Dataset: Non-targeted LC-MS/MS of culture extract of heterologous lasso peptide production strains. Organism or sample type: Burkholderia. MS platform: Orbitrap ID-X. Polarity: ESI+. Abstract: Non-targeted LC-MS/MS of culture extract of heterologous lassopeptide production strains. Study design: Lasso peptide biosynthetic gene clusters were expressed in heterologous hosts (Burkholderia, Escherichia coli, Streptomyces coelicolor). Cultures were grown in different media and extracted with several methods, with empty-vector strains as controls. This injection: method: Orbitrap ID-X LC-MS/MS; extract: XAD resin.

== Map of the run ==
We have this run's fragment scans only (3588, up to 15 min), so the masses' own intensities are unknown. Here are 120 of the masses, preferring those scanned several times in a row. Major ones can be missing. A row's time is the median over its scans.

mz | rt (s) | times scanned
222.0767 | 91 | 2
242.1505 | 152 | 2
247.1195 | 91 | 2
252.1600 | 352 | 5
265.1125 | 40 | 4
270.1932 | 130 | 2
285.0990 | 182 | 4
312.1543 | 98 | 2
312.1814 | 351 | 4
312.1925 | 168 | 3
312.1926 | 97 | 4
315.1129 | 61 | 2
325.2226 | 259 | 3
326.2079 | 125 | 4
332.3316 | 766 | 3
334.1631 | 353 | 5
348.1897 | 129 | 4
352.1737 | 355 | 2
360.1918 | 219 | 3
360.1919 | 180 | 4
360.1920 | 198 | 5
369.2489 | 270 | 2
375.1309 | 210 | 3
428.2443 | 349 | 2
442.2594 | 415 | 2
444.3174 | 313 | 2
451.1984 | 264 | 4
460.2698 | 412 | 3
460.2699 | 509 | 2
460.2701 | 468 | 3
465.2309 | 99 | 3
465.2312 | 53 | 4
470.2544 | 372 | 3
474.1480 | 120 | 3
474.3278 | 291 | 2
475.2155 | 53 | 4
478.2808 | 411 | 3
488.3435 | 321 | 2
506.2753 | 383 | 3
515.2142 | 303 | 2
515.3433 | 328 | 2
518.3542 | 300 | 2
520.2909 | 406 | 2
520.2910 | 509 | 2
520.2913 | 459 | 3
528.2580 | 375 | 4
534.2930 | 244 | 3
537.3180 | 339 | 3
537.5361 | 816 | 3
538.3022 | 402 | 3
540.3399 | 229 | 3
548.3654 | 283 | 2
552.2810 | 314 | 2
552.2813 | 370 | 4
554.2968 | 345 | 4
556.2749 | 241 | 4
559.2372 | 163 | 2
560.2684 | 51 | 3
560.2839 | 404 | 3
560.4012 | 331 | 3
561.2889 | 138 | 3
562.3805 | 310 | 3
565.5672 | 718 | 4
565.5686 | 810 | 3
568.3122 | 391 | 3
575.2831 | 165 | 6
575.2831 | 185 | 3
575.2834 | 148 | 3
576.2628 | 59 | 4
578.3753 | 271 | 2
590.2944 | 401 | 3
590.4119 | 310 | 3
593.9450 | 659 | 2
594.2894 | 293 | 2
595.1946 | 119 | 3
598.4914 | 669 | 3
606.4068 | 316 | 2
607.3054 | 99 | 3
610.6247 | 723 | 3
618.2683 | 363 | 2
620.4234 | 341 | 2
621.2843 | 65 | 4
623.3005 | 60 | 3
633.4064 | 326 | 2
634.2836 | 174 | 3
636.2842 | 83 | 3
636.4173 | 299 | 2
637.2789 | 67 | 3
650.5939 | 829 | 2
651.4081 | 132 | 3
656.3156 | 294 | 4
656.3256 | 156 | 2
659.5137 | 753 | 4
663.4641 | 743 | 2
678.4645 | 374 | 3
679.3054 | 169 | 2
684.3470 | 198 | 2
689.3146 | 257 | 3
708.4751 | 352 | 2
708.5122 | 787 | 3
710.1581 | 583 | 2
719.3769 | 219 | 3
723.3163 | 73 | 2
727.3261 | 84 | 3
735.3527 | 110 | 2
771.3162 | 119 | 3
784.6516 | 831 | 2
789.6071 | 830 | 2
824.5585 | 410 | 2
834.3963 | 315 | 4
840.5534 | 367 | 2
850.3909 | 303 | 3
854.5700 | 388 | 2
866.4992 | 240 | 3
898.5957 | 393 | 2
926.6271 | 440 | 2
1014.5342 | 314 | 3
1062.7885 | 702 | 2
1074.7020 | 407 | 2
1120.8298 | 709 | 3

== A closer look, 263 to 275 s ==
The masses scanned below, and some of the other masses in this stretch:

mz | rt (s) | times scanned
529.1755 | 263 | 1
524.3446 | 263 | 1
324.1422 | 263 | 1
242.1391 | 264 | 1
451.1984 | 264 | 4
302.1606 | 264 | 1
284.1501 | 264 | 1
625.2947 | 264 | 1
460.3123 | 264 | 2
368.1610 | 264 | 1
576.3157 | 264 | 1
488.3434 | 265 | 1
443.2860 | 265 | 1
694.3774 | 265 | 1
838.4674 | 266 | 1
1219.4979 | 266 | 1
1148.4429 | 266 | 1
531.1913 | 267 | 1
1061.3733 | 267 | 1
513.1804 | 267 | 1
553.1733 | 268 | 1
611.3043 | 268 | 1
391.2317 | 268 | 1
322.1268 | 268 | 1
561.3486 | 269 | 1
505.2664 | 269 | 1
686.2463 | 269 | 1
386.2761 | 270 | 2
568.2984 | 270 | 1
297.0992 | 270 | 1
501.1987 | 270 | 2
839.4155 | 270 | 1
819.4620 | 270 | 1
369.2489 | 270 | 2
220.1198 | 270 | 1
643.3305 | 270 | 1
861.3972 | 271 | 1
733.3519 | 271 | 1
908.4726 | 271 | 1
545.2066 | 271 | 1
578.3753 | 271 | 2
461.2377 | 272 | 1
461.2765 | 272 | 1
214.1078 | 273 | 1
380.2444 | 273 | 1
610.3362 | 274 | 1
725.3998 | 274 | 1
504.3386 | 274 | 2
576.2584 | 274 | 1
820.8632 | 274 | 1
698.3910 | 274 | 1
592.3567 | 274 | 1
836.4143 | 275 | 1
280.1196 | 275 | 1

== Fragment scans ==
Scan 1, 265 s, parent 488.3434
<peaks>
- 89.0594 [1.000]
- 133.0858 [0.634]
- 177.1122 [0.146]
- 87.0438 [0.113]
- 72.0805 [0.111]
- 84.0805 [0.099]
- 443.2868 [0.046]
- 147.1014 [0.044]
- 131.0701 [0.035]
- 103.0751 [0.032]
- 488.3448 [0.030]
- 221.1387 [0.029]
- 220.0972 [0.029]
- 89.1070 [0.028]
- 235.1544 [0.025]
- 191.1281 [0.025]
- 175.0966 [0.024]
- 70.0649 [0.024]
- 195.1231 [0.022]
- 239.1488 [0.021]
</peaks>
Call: Likely formula C22H46O10 ([M+NH4]+, ion C22H50NO10+). Class: Organooxygen compounds.
Peaks: 87.0438 = C4H7O2+; 89.0594 = C4H9O2+; 147.1014 = C7H15O3+; 177.1122 = C8H17O4+; 443.2868 = C20H43O10+ loss of C2H7N; 488.3448 = C22H50NO10+ (precursor)

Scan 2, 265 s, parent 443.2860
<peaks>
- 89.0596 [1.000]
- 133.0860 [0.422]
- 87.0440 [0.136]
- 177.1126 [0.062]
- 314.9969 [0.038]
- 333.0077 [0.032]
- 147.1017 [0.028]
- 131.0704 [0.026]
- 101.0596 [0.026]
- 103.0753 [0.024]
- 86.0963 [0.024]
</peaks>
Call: Likely formula C20H42O10 ([M+H]+, ion C20H43O10+). Class: Organooxygen compounds.
Peaks: 87.0440 = C4H7O2+; 89.0596 = C4H9O2+; 177.1126 = C8H17O4+

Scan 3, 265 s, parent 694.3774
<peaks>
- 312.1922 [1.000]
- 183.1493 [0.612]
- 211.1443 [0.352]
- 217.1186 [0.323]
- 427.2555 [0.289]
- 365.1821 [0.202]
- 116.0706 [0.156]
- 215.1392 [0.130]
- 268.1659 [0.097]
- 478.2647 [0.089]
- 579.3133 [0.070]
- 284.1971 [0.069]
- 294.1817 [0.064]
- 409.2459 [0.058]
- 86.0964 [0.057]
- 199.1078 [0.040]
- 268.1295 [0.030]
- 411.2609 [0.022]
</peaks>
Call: Small ions: 116.0706 C5H10NO2+, 86.0964 C5H12N+.

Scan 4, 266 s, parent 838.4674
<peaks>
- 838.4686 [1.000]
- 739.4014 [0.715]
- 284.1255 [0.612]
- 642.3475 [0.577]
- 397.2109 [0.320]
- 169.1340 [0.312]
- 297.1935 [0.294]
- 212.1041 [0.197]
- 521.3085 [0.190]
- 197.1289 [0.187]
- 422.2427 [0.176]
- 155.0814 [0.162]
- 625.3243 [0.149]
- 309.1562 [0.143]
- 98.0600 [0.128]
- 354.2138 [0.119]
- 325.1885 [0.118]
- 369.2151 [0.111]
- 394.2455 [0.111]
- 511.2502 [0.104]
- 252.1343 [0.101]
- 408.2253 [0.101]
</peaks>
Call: Small ions: 169.1340 C9H17N2O+, 155.0814 C7H11N2O2+, 98.0600 C5H8NO+.

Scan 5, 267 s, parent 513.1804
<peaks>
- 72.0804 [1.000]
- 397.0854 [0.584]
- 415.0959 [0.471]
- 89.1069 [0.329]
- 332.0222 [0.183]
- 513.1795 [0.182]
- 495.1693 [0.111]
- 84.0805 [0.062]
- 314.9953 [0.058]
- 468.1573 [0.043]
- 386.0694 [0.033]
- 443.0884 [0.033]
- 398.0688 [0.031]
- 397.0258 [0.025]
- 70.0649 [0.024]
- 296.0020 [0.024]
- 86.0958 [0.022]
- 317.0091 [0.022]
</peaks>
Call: Precursor loses H2O to 495.1693. Small ions: 89.1069 C4H13N2+, 84.0805 C5H10N+, 72.0804 C4H10N+.

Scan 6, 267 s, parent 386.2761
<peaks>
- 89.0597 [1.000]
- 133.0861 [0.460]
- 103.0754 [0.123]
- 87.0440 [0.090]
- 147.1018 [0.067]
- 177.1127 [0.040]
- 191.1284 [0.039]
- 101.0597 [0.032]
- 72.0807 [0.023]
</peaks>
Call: Likely formula C17H36O8 ([M+NH4]+, ion C17H40NO8+). Class: Organooxygen compounds.
Peaks: 87.0440 = C4H7O2+; 89.0597 = C4H9O2+; 103.0754 = C5H11O2+; 147.1018 = C7H15O3+; 177.1127 = C8H17O4+

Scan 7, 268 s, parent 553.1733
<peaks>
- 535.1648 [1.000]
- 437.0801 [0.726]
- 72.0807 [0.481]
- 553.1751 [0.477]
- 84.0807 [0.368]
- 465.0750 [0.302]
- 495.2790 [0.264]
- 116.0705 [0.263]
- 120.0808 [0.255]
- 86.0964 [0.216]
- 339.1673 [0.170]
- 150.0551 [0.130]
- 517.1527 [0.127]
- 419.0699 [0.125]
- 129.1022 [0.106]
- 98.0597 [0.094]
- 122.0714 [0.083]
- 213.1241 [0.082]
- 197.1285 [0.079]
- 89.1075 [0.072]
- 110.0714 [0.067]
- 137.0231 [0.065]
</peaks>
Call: Small ions: 129.1022 C6H13N2O+, 122.0714 C6H8N3+, 120.0808 C8H10N+, 116.0705 C5H10NO2+, 110.0714 C5H8N3+, 98.0597 C5H8NO+, 89.1075 C4H13N2+, 86.0964 C5H12N+, 84.0807 C5H10N+, 72.0807 C4H10N+. Commonly read as 120.0808 (phenylalanine immonium), 86.0964 (leucine or isoleucine immonium), 84.0807 (lysine or pipecolate immonium), though other structures fit.

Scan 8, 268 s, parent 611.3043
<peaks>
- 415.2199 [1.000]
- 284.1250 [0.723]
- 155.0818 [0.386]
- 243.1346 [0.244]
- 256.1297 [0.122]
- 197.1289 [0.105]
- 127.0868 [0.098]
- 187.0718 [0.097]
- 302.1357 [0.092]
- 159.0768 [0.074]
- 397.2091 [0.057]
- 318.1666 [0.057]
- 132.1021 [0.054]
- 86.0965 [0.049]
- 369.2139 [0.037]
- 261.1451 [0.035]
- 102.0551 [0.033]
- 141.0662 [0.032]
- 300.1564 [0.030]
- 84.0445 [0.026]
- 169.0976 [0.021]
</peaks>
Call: Likely formula C27H42N6O10 ([M+H]+, ion C27H43N6O10+).
Peaks: 86.0965 = C5H12N+; 127.0868 = C6H11N2O+; 132.1021 = C6H14NO2+; 155.0818 = C7H11N2O2+; 159.0768 = C6H11N2O3+; 197.1289 = C10H17N2O2+; 256.1297 = C11H18N3O4+; 284.1250 = C12H18N3O5+; 302.1357 = C12H20N3O6+; 318.1666 = C13H24N3O6+; 397.2091 = C18H29N4O6+; 415.2199 = C18H31N4O7+

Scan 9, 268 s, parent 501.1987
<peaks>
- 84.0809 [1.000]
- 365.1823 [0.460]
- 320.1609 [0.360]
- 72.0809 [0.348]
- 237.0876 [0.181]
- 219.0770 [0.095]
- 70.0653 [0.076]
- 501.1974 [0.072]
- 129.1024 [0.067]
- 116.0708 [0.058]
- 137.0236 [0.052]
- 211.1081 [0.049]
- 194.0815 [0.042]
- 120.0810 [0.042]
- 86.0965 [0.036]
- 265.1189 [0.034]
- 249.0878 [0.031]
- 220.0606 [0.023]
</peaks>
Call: Tentative formulas, best first: C24H29N4O8+, score 0.23. Small ions: 129.1024 C6H13N2O+, 116.0708 C5H10NO2+, 84.0809 C5H10N+, 72.0809 C4H10N+, 70.0653 C4H8N+. Commonly read as 84.0809 (lysine or pipecolate immonium), though other structures fit.

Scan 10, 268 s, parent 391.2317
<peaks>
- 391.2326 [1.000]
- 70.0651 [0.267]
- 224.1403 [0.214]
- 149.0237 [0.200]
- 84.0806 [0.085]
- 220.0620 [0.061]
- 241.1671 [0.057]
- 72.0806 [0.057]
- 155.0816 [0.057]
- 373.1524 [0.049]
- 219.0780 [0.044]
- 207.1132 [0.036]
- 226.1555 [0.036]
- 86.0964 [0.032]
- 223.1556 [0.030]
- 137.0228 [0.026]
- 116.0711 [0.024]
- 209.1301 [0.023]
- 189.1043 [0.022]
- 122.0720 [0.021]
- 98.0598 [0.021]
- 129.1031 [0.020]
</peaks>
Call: Elutes with scan 6, and together they fit one molecule, C17H36O8, as [M+NH4]+ there and [M+Na]+ here. From this scan alone: Small ions: 155.0816 C7H11N2O2+, 116.0711 C5H10NO2+, 98.0598 C5H8NO+, 86.0964 C5H12N+, 84.0806 C5H10N+, 72.0806 C4H10N+, 70.0651 C4H8N+. Commonly read as 84.0806 (lysine or pipecolate immonium), 70.0651 (proline immonium), though other structures fit.

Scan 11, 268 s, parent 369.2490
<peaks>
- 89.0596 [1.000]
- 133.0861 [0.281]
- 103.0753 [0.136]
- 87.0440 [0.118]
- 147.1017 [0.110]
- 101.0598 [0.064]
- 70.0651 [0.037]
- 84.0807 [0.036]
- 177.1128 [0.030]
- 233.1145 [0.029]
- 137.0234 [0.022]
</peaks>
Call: Appears at about the same time as scan 6, and the two masses fit one molecule, C17H36O8, as [M+NH4]+ there and [M+H]+ here. That would make the ion C17H37O8+.
Peaks: 87.0440 = C4H7O2+; 89.0596 = C4H9O2+; 101.0598 = C5H9O2+; 103.0753 = C5H11O2+; 147.1017 = C7H15O3+

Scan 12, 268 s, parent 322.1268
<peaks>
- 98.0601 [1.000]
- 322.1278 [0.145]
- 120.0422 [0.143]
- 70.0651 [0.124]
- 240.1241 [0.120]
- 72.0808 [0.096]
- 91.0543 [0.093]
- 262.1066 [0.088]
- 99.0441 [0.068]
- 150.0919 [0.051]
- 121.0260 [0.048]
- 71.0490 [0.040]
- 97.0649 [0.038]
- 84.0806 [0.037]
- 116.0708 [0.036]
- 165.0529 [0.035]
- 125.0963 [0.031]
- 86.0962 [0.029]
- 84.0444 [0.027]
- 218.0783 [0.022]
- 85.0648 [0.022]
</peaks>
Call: Small ions: 150.0919 C9H12NO+, 99.0441 C5H7O2+, 98.0601 C5H8NO+, 91.0543 C7H7+, 72.0808 C4H10N+, 70.0651 C4H8N+.

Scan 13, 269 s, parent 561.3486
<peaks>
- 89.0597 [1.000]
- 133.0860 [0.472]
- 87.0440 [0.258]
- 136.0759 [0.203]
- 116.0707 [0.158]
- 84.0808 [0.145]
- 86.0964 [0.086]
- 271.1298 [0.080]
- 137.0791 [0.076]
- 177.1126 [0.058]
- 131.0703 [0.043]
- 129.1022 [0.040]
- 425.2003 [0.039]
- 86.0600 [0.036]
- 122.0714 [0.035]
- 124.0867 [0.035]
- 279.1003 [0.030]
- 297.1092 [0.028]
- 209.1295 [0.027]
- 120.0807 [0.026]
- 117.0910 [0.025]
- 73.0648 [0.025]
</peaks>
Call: Small ions: 136.0759 C8H10NO+, 116.0707 C5H10NO2+, 89.0597 C4H9O2+, 87.0440 C4H7O2+, 86.0964 C5H12N+, 84.0808 C5H10N+. Commonly read as 136.0759 (tyrosine immonium), 89.0597 (polyethylene glycol unit), though other structures fit.

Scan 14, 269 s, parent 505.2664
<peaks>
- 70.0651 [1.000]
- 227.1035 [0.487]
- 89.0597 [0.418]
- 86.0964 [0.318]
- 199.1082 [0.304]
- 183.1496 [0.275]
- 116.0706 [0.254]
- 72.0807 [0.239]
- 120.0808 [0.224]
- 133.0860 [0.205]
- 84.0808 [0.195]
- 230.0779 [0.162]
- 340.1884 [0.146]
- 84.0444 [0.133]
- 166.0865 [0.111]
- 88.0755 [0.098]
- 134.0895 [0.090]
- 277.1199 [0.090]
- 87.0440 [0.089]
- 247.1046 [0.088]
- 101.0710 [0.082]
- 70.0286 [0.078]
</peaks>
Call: Ion formula probably C25H37N4O7+.
Peaks: 70.0286 = C3H4NO+; 70.0651 = C4H8N+; 72.0807 = C4H10N+; 84.0444 = C4H6NO+; 84.0808 = C5H10N+; 86.0964 = C5H12N+; 87.0440 = C4H7O2+; 88.0755 = C4H10NO+; 101.0710 = C4H9N2O+; 116.0706 = C5H10NO2+; 120.0808 = C8H10N+; 166.0865 = C9H12NO2+; 183.1496 = C10H19N2O+; 199.1082 = C9H15N2O3+; 227.1035 = C10H15N2O4+; 230.0779 = C8H12N3O5+; 247.1046 = C8H15N4O5+

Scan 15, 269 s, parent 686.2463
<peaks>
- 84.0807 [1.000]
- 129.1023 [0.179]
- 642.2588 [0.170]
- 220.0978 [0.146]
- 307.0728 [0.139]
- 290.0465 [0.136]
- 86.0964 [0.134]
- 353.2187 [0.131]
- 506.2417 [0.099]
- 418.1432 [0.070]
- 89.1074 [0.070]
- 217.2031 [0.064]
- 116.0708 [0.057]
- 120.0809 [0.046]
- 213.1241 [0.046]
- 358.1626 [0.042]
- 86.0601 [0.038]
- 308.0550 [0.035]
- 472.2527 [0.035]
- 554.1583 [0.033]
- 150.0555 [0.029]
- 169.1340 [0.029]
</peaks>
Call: Small ions: 129.1023 C6H13N2O+, 116.0708 C5H10NO2+, 89.1074 C4H13N2+, 86.0964 C5H12N+, 84.0807 C5H10N+. Commonly read as 84.0807 (lysine or pipecolate immonium), though other structures fit.

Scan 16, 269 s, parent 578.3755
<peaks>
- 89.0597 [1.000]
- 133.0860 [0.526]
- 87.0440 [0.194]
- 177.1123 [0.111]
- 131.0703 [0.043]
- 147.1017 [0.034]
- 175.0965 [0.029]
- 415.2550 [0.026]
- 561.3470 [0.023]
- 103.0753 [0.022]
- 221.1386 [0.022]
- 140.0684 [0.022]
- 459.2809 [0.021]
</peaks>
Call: Likely formula C25H52O13 ([M+NH4]+, ion C25H56NO13+). Class: Organooxygen compounds.
Peaks: 87.0440 = C4H7O2+; 89.0597 = C4H9O2+; 131.0703 = C6H11O3+; 177.1123 = C8H17O4+

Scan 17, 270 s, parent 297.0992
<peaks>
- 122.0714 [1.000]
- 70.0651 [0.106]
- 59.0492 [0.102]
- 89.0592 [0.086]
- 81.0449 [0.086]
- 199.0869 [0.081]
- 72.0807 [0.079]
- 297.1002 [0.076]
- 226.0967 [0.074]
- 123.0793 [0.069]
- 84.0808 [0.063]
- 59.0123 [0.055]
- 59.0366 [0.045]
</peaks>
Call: Tentative formulas, best first: C15H13N4O3+, score 0.87. Top candidate: [M+H]+ of C15H12N4O3. If C15H13N4O3+: assigned ions: 226.0967 C13H12N3O+, 199.0869 C12H11N2O+, 122.0714 C6H8N3+, 81.0449 C4H5N2+, 59.0492 C3H7O+, 59.0123 C2H3O2+.

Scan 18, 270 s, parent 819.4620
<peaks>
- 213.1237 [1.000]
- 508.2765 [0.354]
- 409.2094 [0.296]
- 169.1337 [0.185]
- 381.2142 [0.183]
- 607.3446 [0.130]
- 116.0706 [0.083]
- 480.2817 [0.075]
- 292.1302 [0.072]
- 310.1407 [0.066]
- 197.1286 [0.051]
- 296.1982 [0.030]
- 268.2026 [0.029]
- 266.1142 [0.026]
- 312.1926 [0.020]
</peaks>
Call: Ion formula probably C39H63N8O11+.
Peaks: 116.0706 = C5H10NO2+; 169.1337 = C9H17N2O+; 197.1286 = C10H17N2O2+; 213.1237 = C10H17N2O3+; 607.3446 = C29H47N6O8+

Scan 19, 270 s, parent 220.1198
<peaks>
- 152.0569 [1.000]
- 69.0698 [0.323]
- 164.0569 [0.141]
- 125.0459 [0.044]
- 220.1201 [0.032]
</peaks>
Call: Ion formula C10H14N5O+; adduct and structure open.
Peaks: 69.0698 = C5H9+; 125.0459 = C4H5N4O+ loss of C6H9N; 152.0569 = C5H6N5O+ loss of C5H8; 164.0569 = C6H6N5O+ loss of C4H8; 220.1201 = C10H14N5O+ (precursor)

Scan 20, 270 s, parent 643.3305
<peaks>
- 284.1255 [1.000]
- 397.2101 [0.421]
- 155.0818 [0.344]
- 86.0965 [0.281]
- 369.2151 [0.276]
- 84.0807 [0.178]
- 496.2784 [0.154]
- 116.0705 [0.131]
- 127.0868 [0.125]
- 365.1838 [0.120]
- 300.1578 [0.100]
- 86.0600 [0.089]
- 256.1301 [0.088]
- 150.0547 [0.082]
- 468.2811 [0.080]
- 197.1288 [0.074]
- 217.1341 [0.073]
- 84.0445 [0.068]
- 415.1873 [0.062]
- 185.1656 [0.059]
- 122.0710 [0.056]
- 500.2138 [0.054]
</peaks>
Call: Likely formula C28H46N6O11 ([M+H]+, ion C28H47N6O11+). Class: Polypeptides.
Peaks: 84.0445 = C4H6NO+; 84.0807 = C5H10N+; 86.0600 = C4H8NO+; 86.0965 = C5H12N+; 116.0705 = C5H10NO2+; 122.0710 = C6H8N3+; 127.0868 = C6H11N2O+; 150.0547 = C8H8NO2+; 155.0818 = C7H11N2O2+; 185.1656 = C10H21N2O+; 197.1288 = C10H17N2O2+; 217.1341 = C13H17N2O+; 256.1301 = C11H18N3O4+; 284.1255 = C14H20O6+•; 365.1838 = C19H27NO6+•; 397.2101 = C20H31NO7+•; 500.2138 = C23H34NO11+

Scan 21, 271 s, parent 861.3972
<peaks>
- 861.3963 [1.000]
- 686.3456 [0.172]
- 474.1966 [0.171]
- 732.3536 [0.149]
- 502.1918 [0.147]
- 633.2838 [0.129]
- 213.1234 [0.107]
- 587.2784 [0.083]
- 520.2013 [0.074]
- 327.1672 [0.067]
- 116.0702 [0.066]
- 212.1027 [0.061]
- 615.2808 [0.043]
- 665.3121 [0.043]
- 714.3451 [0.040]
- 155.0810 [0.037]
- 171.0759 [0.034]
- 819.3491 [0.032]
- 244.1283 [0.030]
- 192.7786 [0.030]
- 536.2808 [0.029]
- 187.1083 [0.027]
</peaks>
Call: Precursor loses C3H6 to 819.3491, C5H7NO3 to 732.3536. Small ions: 171.0759 C7H11N2O3+, 116.0702 C5H10NO2+.

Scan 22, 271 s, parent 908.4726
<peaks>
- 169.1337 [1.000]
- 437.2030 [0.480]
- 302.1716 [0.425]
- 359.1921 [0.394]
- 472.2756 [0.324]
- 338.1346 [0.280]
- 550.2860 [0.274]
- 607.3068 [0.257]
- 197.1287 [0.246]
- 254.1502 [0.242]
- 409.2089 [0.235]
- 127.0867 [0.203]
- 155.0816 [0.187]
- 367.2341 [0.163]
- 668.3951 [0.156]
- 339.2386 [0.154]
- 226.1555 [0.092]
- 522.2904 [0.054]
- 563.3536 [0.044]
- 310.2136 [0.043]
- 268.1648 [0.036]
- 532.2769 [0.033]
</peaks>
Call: Small ions: 169.1337 C9H17N2O+, 155.0816 C7H11N2O2+, 127.0867 C6H11N2O+.

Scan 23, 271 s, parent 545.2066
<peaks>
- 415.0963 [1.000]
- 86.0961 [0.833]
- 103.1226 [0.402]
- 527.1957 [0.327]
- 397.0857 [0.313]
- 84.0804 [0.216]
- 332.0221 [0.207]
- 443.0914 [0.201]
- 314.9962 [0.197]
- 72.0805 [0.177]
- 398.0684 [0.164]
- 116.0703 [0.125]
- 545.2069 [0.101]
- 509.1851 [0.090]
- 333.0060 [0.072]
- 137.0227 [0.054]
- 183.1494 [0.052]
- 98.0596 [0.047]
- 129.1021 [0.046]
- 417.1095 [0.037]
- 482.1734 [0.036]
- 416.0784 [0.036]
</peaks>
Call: Formula C27H25FN8O4 ([M+H]+), rings plus double bonds: 19. No structure assigned.
Peaks: 72.0805 = C4H10N+; 84.0804 = C5H10N+; 86.0961 = C5H12N+; 98.0596 = C5H8NO+; 103.1226 = C5H15N2+; 116.0703 = C5H10NO2+; 129.1021 = C6H13N2O+; 137.0227 = C7H5O3+; 443.0914 = C22H12FN6O4+; 509.1851 = C27H22FN8O2+ loss of 2 H2O; 527.1957 = C27H24FN8O3+ loss of H2O; 545.2069 = C27H26FN8O4+ (precursor)

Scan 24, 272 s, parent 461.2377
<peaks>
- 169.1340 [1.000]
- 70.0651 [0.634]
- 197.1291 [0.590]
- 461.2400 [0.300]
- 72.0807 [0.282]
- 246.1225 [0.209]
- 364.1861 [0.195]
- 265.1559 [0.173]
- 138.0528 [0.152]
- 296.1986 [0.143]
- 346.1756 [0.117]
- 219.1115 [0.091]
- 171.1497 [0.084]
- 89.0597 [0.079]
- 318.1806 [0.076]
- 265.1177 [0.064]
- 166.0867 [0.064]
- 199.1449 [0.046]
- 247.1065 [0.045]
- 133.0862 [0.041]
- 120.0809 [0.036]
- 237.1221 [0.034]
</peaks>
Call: Likely formula C21H34N4O6 ([M+Na]+, ion C21H34N4NaO6+). This ion alone may not settle the call.
Peaks: 70.0651 = C4H8N+; 72.0807 = C4H10N+; 138.0528 = C5H9NNaO2+; 166.0867 = C9H12NO2+; 169.1340 = C9H17N2O+; 171.1497 = C9H19N2O+; 197.1291 = C10H17N2O2+; 219.1115 = C10H16N2NaO2+; 246.1225 = C13H19NaO3+•; 265.1177 = C13H17N2O4+; 265.1559 = C17H22NaO+; 296.1986 = C18H27NNaO+; 318.1806 = C17H24N3O3+; 346.1756 = C18H24N3O4+; 364.1861 = C18H26N3O5+ loss of C3H8NNaO; 461.2400 = C21H34N4NaO6+ (precursor)

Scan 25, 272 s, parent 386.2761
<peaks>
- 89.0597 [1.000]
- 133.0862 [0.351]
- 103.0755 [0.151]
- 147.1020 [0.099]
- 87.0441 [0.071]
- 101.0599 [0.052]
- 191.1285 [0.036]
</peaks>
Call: Likely formula C17H36O8 ([M+NH4]+, ion C17H40NO8+). Class: Organooxygen compounds.
Peaks: 87.0441 = C4H7O2+; 89.0597 = C4H9O2+; 101.0599 = C5H9O2+; 103.0755 = C5H11O2+; 147.1020 = C7H15O3+

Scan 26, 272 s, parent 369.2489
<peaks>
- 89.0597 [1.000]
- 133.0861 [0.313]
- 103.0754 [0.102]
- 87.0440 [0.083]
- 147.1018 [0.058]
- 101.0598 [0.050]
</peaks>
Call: Comes out with scan 6, and together they fit one molecule, C17H36O8, as [M+NH4]+ there and [M+H]+ here. So this ion is probably C17H37O8+.
Peaks: 87.0440 = C4H7O2+; 89.0597 = C4H9O2+; 101.0598 = C5H9O2+; 103.0754 = C5H11O2+; 147.1018 = C7H15O3+

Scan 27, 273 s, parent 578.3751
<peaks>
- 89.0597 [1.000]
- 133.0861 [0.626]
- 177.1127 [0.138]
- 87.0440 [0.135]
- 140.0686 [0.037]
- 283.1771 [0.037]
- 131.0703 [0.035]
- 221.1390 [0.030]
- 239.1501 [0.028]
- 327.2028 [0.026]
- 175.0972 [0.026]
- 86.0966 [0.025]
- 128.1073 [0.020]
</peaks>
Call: Likely formula C25H52O13 ([M+NH4]+, ion C25H56NO13+). Class: Organooxygen compounds.
Peaks: 87.0440 = C4H7O2+; 89.0597 = C4H9O2+; 177.1127 = C8H17O4+

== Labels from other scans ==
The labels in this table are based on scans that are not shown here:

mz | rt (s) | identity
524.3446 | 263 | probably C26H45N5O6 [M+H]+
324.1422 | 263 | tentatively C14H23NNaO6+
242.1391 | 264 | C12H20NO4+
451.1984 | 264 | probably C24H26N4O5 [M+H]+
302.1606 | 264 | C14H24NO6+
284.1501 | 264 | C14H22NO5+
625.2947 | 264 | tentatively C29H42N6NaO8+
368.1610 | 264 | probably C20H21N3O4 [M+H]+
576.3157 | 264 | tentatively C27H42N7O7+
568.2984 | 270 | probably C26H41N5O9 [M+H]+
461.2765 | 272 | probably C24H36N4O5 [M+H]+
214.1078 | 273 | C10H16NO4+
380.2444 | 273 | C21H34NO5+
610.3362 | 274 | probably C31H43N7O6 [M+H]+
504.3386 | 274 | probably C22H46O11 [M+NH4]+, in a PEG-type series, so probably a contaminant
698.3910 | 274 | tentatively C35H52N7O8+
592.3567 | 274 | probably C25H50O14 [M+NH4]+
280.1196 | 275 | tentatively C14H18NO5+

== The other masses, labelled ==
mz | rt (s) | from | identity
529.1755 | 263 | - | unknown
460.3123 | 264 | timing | probably [M+NH4]+ of the molecule that gives 443.2860 (C20H42O10)
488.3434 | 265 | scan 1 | probably C22H46O10 [M+NH4]+
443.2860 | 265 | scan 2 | probably C20H42O10 [M+H]+
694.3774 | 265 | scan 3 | unknown
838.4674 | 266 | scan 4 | unknown
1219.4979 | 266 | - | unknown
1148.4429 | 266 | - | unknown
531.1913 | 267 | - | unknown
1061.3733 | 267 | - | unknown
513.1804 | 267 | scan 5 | unknown
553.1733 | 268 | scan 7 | unknown
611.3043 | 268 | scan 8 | probably C27H42N6O10 [M+H]+
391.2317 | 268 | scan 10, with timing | probably [M+Na]+ of the molecule that gives 369.2489 (C17H36O8)
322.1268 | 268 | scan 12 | unknown
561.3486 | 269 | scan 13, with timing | probably [M+H]+ of the molecule that gives 578.3753 (C25H52O13)
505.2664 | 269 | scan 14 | tentatively C25H37N4O7+
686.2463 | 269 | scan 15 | unknown
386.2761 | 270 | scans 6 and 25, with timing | probably [M+NH4]+ of the molecule that gives 369.2489 (C17H36O8)
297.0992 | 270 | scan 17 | unknown
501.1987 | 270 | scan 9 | unknown
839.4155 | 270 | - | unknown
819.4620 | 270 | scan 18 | tentatively C39H63N8O11+
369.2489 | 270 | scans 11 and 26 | probably C17H36O8 [M+H]+
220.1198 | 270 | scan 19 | C10H14N5O+
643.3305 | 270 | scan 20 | probably C28H46N6O11 [M+H]+
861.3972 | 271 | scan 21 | unknown
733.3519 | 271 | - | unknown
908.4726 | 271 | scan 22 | unknown
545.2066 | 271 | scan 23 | probably C27H25FN8O4 [M+H]+
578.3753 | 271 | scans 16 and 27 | probably C25H52O13 [M+NH4]+
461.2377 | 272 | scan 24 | probably C21H34N4O6 [M+Na]+
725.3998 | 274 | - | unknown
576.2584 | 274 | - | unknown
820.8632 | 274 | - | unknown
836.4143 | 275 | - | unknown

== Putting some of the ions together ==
- At 265 s, 2 masses probably come from one molecule, C20H42O10: 443.2860 [M+H]+ and 460.3123 [M+NH4]+.
- At 270 s, 3 masses probably come from one molecule, C17H36O8: 369.2489 [M+H]+, 391.2317 [M+Na]+ and 386.2761 [M+NH4]+.
- At 271 s, 2 masses probably come from one molecule, C25H52O13: 578.3753 [M+NH4]+ and 561.3486 [M+H]+.